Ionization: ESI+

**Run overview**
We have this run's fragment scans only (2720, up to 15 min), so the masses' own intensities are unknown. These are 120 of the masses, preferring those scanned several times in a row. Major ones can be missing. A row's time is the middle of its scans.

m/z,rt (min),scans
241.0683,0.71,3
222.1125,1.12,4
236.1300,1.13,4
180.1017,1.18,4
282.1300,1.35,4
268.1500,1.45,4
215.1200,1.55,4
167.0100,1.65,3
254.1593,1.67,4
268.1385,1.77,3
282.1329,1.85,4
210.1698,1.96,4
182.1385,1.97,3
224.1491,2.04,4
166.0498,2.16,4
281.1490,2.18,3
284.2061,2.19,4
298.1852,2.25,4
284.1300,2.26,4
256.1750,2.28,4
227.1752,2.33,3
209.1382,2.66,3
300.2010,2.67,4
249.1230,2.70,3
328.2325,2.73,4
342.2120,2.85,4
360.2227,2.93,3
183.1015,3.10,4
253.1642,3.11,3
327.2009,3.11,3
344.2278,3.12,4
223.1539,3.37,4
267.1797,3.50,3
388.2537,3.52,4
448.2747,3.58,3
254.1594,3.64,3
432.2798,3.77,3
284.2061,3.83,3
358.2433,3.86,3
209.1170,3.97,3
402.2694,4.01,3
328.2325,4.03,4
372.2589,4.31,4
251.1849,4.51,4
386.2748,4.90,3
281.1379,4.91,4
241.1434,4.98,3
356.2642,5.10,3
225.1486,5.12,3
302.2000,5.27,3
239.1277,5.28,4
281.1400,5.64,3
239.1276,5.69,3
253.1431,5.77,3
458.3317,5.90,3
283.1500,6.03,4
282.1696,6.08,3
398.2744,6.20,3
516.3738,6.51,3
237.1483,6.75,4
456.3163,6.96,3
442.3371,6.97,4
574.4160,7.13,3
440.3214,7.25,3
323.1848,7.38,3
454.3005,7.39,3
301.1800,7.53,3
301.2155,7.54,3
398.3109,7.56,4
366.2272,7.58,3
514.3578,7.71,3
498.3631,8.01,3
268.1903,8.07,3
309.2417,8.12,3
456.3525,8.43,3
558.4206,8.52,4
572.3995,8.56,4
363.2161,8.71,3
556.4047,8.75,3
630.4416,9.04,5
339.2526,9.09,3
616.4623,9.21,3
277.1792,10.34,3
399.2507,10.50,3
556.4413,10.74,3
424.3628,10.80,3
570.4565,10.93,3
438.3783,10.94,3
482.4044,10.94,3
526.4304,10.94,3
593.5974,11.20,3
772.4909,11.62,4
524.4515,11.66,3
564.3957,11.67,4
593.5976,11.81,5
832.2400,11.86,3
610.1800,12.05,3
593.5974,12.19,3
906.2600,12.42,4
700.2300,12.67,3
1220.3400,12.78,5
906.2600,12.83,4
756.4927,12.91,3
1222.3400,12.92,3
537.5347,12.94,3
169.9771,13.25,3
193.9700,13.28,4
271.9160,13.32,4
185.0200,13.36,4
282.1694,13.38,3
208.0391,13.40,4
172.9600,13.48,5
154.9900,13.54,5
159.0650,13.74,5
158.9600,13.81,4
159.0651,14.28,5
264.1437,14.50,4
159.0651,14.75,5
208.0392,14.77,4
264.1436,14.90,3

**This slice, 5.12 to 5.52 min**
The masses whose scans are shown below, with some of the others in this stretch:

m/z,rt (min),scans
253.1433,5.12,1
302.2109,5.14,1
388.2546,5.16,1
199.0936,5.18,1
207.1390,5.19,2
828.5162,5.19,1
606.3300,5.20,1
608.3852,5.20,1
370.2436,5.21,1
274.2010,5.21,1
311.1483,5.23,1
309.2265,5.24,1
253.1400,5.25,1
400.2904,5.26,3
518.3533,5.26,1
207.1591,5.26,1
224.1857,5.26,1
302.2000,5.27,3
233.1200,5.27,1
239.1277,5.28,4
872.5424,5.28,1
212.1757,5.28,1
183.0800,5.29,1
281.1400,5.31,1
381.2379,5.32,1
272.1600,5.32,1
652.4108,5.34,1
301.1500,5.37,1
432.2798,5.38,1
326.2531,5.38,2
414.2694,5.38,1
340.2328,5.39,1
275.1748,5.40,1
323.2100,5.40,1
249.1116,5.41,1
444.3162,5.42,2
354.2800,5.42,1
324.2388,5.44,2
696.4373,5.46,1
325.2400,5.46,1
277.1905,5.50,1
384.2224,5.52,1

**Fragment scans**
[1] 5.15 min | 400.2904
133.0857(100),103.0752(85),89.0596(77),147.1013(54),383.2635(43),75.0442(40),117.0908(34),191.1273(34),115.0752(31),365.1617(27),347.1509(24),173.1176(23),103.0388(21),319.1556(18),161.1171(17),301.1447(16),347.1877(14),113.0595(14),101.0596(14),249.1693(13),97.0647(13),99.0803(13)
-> Likely formula C18H38O8 ([M+NH4]+, ion C18H42NO8+). A better scan would help confirm this. (p = 0.86).
Annotated peaks:
- 75.0442 C3H7O2+
- 89.0596 C4H9O2+
- 97.0647 C6H9O+
- 99.0803 C6H11O+
- 101.0596 C5H9O2+
- 103.0388 C4H7O3+
- 103.0752 C5H11O2+
- 113.0595 C6H9O2+
- 115.0752 C6H11O2+
- 117.0908 C6H13O2+
- 147.1013 C7H15O3+
- 161.1171 C8H17O3+
- 173.1176 C9H17O3+
- 191.1273 C9H19O4+
- 383.2635 C18H39O8+ (NH3 lost)

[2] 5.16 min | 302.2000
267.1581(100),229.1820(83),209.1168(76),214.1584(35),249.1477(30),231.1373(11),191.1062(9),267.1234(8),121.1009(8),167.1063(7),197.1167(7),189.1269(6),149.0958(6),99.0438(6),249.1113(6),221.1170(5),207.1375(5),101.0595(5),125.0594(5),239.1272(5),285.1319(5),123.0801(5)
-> Small ions: 101.0595 C5H9O2+, 99.0438 C5H7O2+.

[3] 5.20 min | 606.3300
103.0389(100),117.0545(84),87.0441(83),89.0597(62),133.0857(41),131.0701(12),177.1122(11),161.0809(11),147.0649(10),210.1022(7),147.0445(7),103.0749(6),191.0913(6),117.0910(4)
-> Likely formula C25H48O15 ([M+NH4]+, ion C25H52NO15+). (p = 0.95).
Annotated peaks:
- 87.0441 C4H7O2+
- 89.0597 C4H9O2+
- 103.0389 C4H7O3+
- 103.0749 C5H11O2+
- 117.0545 C5H9O3+
- 117.0910 C6H13O2+
- 131.0701 C6H11O3+
- 147.0445 C9H7O2+
- 147.0649 C6H11O4+
- 161.0809 C7H13O4+
- 177.1122 C8H17O4+
- 191.0913 C8H15O5+

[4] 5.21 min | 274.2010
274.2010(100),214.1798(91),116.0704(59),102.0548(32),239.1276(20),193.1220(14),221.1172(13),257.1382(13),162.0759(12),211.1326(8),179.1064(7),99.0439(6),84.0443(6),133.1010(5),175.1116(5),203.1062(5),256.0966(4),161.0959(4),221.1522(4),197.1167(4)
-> Likely formula C14H27NO4 ([M+H]+, ion C14H28NO4+). (p = 0.92). Likely class: Carboxylic acids and derivatives.
Ranked candidates for C14H27NO4 [M+H]+:
- 3-[2-carboxyethyl(octyl)amino]propanoic acid, CCCCCCCCN(CCC(=O)O)CCC(=O)O: 36%
- 3-[2-carboxyethyl(2-ethylhexyl)amino]propanoic acid, CCCCC(CC)CN(CCC(=O)O)CCC(=O)O: 18%
- something else: 46%
Annotated peaks:
- 84.0443 C4H6NO+
- 99.0439 C5H7O2+
- 102.0548 C4H8NO2+
- 116.0704 C5H10NO2+
- 161.0959 C11H13O+
- 162.0759 C6H12NO4+
- 175.1116 C12H15O+
- 179.1064 C11H15O2+
- 193.1220 C12H17O2+
- 197.1167 C11H17O3+
- 211.1326 C12H19O3+
- 214.1798 C12H24NO2+ (C2H4O2 lost)
- 221.1522 C14H21O2+ (2 H2O + NH3 lost)
- 274.2010 precursor

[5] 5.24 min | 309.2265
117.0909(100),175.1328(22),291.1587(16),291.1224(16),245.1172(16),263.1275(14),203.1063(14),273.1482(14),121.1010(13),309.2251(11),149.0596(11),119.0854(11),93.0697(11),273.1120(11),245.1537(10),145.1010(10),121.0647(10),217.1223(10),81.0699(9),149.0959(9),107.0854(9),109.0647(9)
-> Best ion formula, uncertain: C15H33O6+. (p = 0.61).
Ranked candidates for C15H32O6 [M+H]+:
- PPG (5), CC(O)COC(C)COC(C)COC(C)COC(C)CO: 14%
- CC(O)COC(C)COCC(C)OCC(C)OCC(C)O: 5%
- CC(O)COCC(C)OC(C)COCC(C)OC(C)CO: 5%
- something else: 76%
Annotated peaks:
- 81.0699 C6H9+
- 93.0697 C7H9+
- 107.0854 C8H11+
- 109.0647 C7H9O+
- 117.0909 C6H13O2+
- 119.0854 C9H11+
- 121.0647 C8H9O+
- 149.0959 C10H13O+
- 175.1328 C9H19O3+
- 309.2251 precursor

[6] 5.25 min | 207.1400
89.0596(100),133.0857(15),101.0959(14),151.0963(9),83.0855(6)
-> Likely formula C13H18O2 ([M+H]+, ion C13H19O2+). (p = 0.84).
Annotated peaks:
- 83.0855 C6H11+
- 101.0959 C6H13O+

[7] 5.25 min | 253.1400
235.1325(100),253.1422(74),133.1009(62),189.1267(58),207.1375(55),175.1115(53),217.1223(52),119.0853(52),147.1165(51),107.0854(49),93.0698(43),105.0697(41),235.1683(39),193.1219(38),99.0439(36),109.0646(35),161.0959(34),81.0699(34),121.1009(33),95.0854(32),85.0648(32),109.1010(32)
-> Small ions: 109.1010 C8H13+, 99.0439 C5H7O2+, 95.0854 C7H11+, 85.0648 C5H9O+, 81.0699 C6H9+.

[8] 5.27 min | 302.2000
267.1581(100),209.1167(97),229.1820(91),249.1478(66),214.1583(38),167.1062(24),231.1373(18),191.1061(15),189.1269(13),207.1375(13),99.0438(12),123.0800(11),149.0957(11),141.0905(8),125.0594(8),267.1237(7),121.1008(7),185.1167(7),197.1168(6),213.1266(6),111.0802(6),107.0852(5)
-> Small ions: 123.0800 C8H11O+, 111.0802 C7H11O+, 107.0852 C8H11+, 99.0438 C5H7O2+.

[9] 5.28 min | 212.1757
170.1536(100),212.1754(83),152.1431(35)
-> Likely formula C11H21N3O ([M+H]+, ion C11H22N3O+). (p = 0.82).
Annotated peaks:
- 152.1431 C10H18N+ (CH4N2O lost)
- 170.1536 C10H20NO+ (CH2N2 lost)
- 212.1754 precursor

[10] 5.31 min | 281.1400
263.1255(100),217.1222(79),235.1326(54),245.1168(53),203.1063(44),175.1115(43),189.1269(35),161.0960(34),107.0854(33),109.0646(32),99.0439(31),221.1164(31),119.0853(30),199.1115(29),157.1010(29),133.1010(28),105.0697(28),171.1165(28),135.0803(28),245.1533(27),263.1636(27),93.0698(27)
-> Small ions: 171.1165 C13H15+, 157.1010 C12H13+, 135.0803 C9H11O+, 119.0853 C9H11+, 109.0646 C7H9O+, 107.0854 C8H11+, 105.0697 C8H9+, 99.0439 C5H7O2+, 93.0698 C7H9+.

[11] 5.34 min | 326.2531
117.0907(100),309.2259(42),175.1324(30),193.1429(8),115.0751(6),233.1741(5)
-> Tentatively PPG (5), CC(O)COC(C)COC(C)COC(C)COC(C)CO or a related isomer (C15H32O6, [M+NH4]+). (p = 0.57). Likely class: Organooxygen compounds.
Ranked candidates for C15H32O6 [M+NH4]+:
- PPG (5), CC(O)COC(C)COC(C)COC(C)COC(C)CO: 33%
- OCCCOCCCOCCCOCCCOCCCO: 22%
- CC(O)COCC(C)OCC(C)OCC(C)OCC(C)O (in silico): 6%
- CC(O)COC(C)COCC(C)OCC(C)OCC(C)O: 4%
- CC(O)COCC(C)OC(C)COCC(C)OC(C)CO: 3%
- something else: 32%
Annotated peaks:
- 115.0751 C6H11O2+
- 117.0907 C6H13O2+
- 175.1324 C9H19O3+
- 193.1429 C9H21O4+
- 233.1741 C12H25O4+
- 309.2259 C15H33O6+ (NH3 lost)

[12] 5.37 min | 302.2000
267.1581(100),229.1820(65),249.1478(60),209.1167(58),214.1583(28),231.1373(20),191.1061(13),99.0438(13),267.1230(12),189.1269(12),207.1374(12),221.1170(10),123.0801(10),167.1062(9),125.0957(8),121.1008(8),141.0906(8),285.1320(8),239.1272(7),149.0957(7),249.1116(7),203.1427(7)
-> Small ions: 125.0957 C8H13O+, 123.0801 C8H11O+, 99.0438 C5H7O2+.

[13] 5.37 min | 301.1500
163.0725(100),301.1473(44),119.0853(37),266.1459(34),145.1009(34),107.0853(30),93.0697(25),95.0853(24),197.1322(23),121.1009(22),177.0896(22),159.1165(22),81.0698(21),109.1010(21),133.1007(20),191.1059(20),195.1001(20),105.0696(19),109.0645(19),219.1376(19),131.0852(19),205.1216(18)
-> Small ions: 131.0852 C10H11+, 105.0696 C8H9+, 95.0853 C7H11+, 93.0697 C7H9+, 81.0698 C6H9+.

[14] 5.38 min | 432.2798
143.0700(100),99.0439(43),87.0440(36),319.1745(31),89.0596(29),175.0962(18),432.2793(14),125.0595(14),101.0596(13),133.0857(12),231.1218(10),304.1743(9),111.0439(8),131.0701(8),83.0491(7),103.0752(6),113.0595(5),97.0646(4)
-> Tentatively Nonaethylene glycol, OCCOCCOCCOCCOCCOCCOCCOCCOCCO or a related isomer (C18H38O10, [M+NH4]+). (p = 0.55).
Ranked candidates for C18H38O10 [M+NH4]+:
- Nonaethylene glycol, OCCOCCOCCOCCOCCOCCOCCOCCOCCO: 25%
- something else: 75%
Annotated peaks:
- 83.0491 C5H7O+
- 87.0440 C4H7O2+
- 89.0596 C4H9O2+
- 97.0646 C6H9O+
- 99.0439 C5H7O2+
- 101.0596 C5H9O2+
- 103.0752 C5H11O2+
- 111.0439 C6H7O2+
- 113.0595 C6H9O2+
- 125.0595 C7H9O2+
- 131.0701 C6H11O3+
- 143.0700 C7H11O3+
- 175.0962 C8H15O4+
- 231.1218 C11H19O5+
- 319.1745 C15H27O7+
- 432.2793 precursor

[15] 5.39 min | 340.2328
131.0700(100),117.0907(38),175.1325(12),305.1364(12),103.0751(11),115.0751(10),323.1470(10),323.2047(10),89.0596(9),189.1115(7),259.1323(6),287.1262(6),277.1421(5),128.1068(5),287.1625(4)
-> Likely formula C15H30O7 ([M+NH4]+, ion C15H34NO7+). (p = 0.87).
Annotated peaks:
- 89.0596 C4H9O2+
- 103.0751 C5H11O2+
- 115.0751 C6H11O2+
- 117.0907 C6H13O2+
- 131.0700 C6H11O3+
- 175.1325 C9H19O3+
- 323.2047 C15H31O7+ (NH3 lost)

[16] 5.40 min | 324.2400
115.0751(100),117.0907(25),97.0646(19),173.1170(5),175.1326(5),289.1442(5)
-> Small ions: 117.0907 C6H13O2+, 115.0751 C6H11O2+, 97.0646 C6H9O+.

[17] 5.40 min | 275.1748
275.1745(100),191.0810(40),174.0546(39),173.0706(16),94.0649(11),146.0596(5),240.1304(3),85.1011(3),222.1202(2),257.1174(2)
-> Likely formula C16H22N2O2 ([M+H]+, ion C16H23N2O2+). (p = 0.84).
Annotated peaks:
- 85.1011 C6H13+
- 94.0649 C6H8N+
- 146.0596 C9H8NO+
- 173.0706 C10H9N2O+
- 174.0546 C10H8NO2+
- 191.0810 C10H11N2O2+ (C6H12 lost)
- 275.1745 precursor

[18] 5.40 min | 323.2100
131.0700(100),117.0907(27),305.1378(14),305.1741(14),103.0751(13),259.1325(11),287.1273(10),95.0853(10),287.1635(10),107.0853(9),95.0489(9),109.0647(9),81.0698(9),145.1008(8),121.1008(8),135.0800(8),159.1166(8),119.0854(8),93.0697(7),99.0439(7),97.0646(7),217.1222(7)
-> Small ions: 135.0800 C9H11O+, 131.0700 C6H11O3+, 119.0854 C9H11+, 117.0907 C6H13O2+, 109.0647 C7H9O+, 107.0853 C8H11+, 103.0751 C5H11O2+, 99.0439 C5H7O2+, 97.0646 C6H9O+, 95.0853 C7H11+, 95.0489 C6H7O+, 93.0697 C7H9+, 81.0698 C6H9+.

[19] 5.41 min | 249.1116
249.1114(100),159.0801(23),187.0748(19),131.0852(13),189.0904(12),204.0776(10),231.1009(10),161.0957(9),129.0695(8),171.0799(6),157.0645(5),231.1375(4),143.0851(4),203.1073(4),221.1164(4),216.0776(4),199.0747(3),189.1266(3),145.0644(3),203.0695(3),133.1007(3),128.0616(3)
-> The ion is C14H17O4+. (p = 1.00).
Annotated peaks:
- 128.0616 C10H8+•
- 129.0695 C10H9+
- 131.0852 C10H11+
- 143.0851 C11H11+
- 145.0644 C10H9O+
- 157.0645 C11H9O+ (C3H8O3 lost)
- 159.0801 C11H11O+ (C3H6O3 lost)
- 161.0957 C11H13O+ (C3H4O3 lost)
- 171.0799 C12H11O+ (C2H6O3 lost)
- 187.0748 C12H11O2+ (C2H6O2 lost)
- 189.0904 C12H13O2+ (C2H4O2 lost)
- 199.0747 C13H11O2+
- 203.0695 C12H11O3+ (C2H6O lost)
- 204.0776 C12H12O3+•
- 216.0776 C13H12O3+•
- 221.1164 C13H17O3+ (CO lost)
- 231.1009 C14H15O3+ (H2O lost)
- 249.1114 precursor

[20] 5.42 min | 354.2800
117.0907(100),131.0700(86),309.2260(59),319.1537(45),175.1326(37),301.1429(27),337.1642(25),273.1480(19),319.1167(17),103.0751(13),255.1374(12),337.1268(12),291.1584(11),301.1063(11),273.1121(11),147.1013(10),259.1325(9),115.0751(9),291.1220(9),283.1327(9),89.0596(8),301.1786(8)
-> Small ions: 147.1013 C7H15O3+, 131.0700 C6H11O3+, 117.0907 C6H13O2+, 115.0751 C6H11O2+, 103.0751 C5H11O2+, 89.0596 C4H9O2+.

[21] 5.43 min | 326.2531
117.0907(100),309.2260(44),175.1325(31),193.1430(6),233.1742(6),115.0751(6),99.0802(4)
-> Tentatively PPG (5), CC(O)COC(C)COC(C)COC(C)COC(C)CO or a related isomer (C15H32O6, [M+NH4]+). (p = 0.57). Likely class: Organooxygen compounds.
Ranked candidates for C15H32O6 [M+NH4]+:
- PPG (5), CC(O)COC(C)COC(C)COC(C)COC(C)CO: 33%
- OCCCOCCCOCCCOCCCOCCCO: 22%
- CC(O)COCC(C)OCC(C)OCC(C)OCC(C)O (in silico): 6%
- CC(O)COC(C)COCC(C)OCC(C)OCC(C)O: 4%
- CC(O)COCC(C)OC(C)COCC(C)OC(C)CO: 3%
- something else: 32%
Annotated peaks:
- 99.0802 C6H11O+
- 115.0751 C6H11O2+
- 117.0907 C6H13O2+
- 175.1325 C9H19O3+
- 193.1430 C9H21O4+
- 233.1742 C12H25O4+
- 309.2260 C15H33O6+ (NH3 lost)

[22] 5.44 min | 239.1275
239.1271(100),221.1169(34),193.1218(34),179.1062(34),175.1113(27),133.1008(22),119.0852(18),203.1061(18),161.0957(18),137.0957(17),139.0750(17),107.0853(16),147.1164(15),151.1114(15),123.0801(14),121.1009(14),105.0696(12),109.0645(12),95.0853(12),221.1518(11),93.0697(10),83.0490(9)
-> Level 3: related to the [M+H]+ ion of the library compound, CC(C(=O)O)=C1CCC2(C)CCC(=O)C(C)C2C1=O, with -C2H2 (-26.0157 Da). Formula C13H18O4, [M+H]+. The scaffold is a hypothesis.
Annotated peaks:
- 83.0490 C5H7O+
- 93.0697 C7H9+
- 95.0853 C7H11+
- 105.0696 C8H9+
- 107.0853 C8H11+
- 109.0645 C7H9O+
- 119.0852 C9H11+
- 123.0801 C8H11O+
- 137.0957 C9H13O+
- 147.1164 C11H15+ (C2H4O4 lost)
- 151.1114 C10H15O+ (C3H4O3 lost)
- 161.0957 C11H13O+ (C2H6O3 lost)
- 175.1113 C12H15O+ (CH2O2 + H2O lost)
- 179.1062 C11H15O2+ (C2H4O2 lost)
- 193.1218 C12H17O2+ (CH2O2 lost)
- 203.1061 C13H15O2+ (2 H2O lost)
- 221.1169 C13H17O3+ (H2O lost)
- 239.1271 precursor

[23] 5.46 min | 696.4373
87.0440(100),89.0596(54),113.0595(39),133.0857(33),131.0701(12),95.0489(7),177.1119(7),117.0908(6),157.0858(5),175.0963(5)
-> [M+NH4]+ of C30H62O16; best candidate, uncertain: HO-PEG15-OH, OCCOCCOCCOCCOCCOCCOCCOCCOCCOCCOCCOCCOCCOCCOCCO. (p = 0.54).
Ranked candidates for C30H62O16 [M+NH4]+:
- HO-PEG15-OH, OCCOCCOCCOCCOCCOCCOCCOCCOCCOCCOCCOCCOCCOCCOCCO: 54%
- COC(COCCOCCOCCOCCOCCOCCOCCOCCOCCOCCOCCOCCOCCO)OC (in silico): 3%
- something else: 43%
Annotated peaks:
- 87.0440 C4H7O2+
- 89.0596 C4H9O2+
- 95.0489 C6H7O+
- 113.0595 C6H9O2+
- 117.0908 C6H13O2+
- 131.0701 C6H11O3+
- 157.0858 C8H13O3+
- 175.0963 C8H15O4+
- 177.1119 C8H17O4+

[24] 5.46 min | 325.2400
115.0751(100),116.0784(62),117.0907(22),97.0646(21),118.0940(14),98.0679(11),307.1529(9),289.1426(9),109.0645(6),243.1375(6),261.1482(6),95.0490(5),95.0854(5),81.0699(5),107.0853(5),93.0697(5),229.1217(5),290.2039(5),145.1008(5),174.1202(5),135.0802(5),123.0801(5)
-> Small ions: 117.0907 C6H13O2+, 115.0751 C6H11O2+, 109.0645 C7H9O+, 107.0853 C8H11+, 97.0646 C6H9O+, 95.0854 C7H11+, 95.0490 C6H7O+, 93.0697 C7H9+, 81.0699 C6H9+.

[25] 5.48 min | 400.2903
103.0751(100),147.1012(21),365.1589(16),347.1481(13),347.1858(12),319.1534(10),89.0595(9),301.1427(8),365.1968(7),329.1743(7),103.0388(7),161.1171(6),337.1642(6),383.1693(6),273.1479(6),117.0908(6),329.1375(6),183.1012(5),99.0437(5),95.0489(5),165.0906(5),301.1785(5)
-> Small ions: 161.1171 C8H17O3+, 147.1012 C7H15O3+, 117.0908 C6H13O2+, 103.0751 C5H11O2+, 103.0388 C4H7O3+, 99.0437 C5H7O2+, 95.0489 C6H7O+, 89.0595 C4H9O2+.

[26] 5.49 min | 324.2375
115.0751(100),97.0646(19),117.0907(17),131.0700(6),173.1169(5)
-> Likely formula C15H30O6 ([M+NH4]+, ion C15H34NO6+). (p = 0.99).
Annotated peaks:
- 97.0646 C6H9O+
- 115.0751 C6H11O2+
- 117.0907 C6H13O2+
- 131.0700 C6H11O3+
- 173.1169 C9H17O3+

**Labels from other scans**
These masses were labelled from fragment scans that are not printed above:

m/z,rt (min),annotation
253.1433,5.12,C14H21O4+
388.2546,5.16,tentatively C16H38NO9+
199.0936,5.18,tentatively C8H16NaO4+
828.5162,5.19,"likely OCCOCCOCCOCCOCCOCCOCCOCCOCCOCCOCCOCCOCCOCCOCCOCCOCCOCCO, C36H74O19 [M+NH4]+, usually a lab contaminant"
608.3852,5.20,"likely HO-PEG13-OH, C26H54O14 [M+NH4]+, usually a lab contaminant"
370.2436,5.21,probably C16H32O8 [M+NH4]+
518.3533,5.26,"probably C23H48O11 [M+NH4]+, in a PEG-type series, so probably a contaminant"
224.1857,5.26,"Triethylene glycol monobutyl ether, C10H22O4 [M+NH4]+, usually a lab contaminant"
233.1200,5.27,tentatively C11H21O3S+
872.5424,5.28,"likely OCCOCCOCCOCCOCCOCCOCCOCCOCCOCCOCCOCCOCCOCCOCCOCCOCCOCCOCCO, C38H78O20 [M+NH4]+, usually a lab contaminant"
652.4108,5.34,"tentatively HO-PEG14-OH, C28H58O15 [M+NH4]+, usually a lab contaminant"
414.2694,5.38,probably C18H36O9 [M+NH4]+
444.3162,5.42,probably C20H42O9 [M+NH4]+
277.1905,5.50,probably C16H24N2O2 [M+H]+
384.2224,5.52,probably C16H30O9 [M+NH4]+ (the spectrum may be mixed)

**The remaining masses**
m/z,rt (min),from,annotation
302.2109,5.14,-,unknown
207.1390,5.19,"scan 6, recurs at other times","probably C13H18O2 [M+H]+ (perhaps background, or a peak's tail)"
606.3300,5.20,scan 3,probably C25H48O15 [M+NH4]+
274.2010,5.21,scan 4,probably C14H27NO4 [M+H]+
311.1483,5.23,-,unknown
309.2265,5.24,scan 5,tentatively C15H33O6+
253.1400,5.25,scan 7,unknown
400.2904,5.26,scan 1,probably C18H38O8 [M+NH4]+
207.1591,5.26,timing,"probably [M+H]+ of the molecule that gives 224.1857 (Triethylene glycol monobutyl ether), usually a lab contaminant"
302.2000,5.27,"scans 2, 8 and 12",unknown
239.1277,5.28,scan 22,probably C13H18O4 [M+H]+
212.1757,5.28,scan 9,probably C11H21N3O [M+H]+
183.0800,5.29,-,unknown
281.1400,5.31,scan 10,unknown
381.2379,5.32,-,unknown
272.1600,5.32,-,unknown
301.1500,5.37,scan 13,unknown
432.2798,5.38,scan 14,"tentatively Nonaethylene glycol or an isomer, C18H38O10 [M+NH4]+, usually a lab contaminant"
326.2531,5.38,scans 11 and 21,"tentatively PPG (5) or an isomer, C15H32O6 [M+NH4]+, usually a lab contaminant"
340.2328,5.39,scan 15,"probably C15H30O7 [M+NH4]+, in a PEG-type series, so probably a contaminant"
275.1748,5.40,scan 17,probably C16H22N2O2 [M+H]+
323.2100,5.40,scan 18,unknown
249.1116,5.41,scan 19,C14H17O4+
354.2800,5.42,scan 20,unknown
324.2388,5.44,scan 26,probably C15H30O6 [M+NH4]+
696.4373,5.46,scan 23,"tentatively HO-PEG15-OH, C30H62O16 [M+NH4]+, usually a lab contaminant"
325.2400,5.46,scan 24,unknown

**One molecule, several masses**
- At 5.26 min, 2 masses probably come from one molecule, Triethylene glycol monobutyl ether (C10H22O4), usually a lab contaminant: 224.1857 [M+NH4]+ and 207.1591 [M+H]+.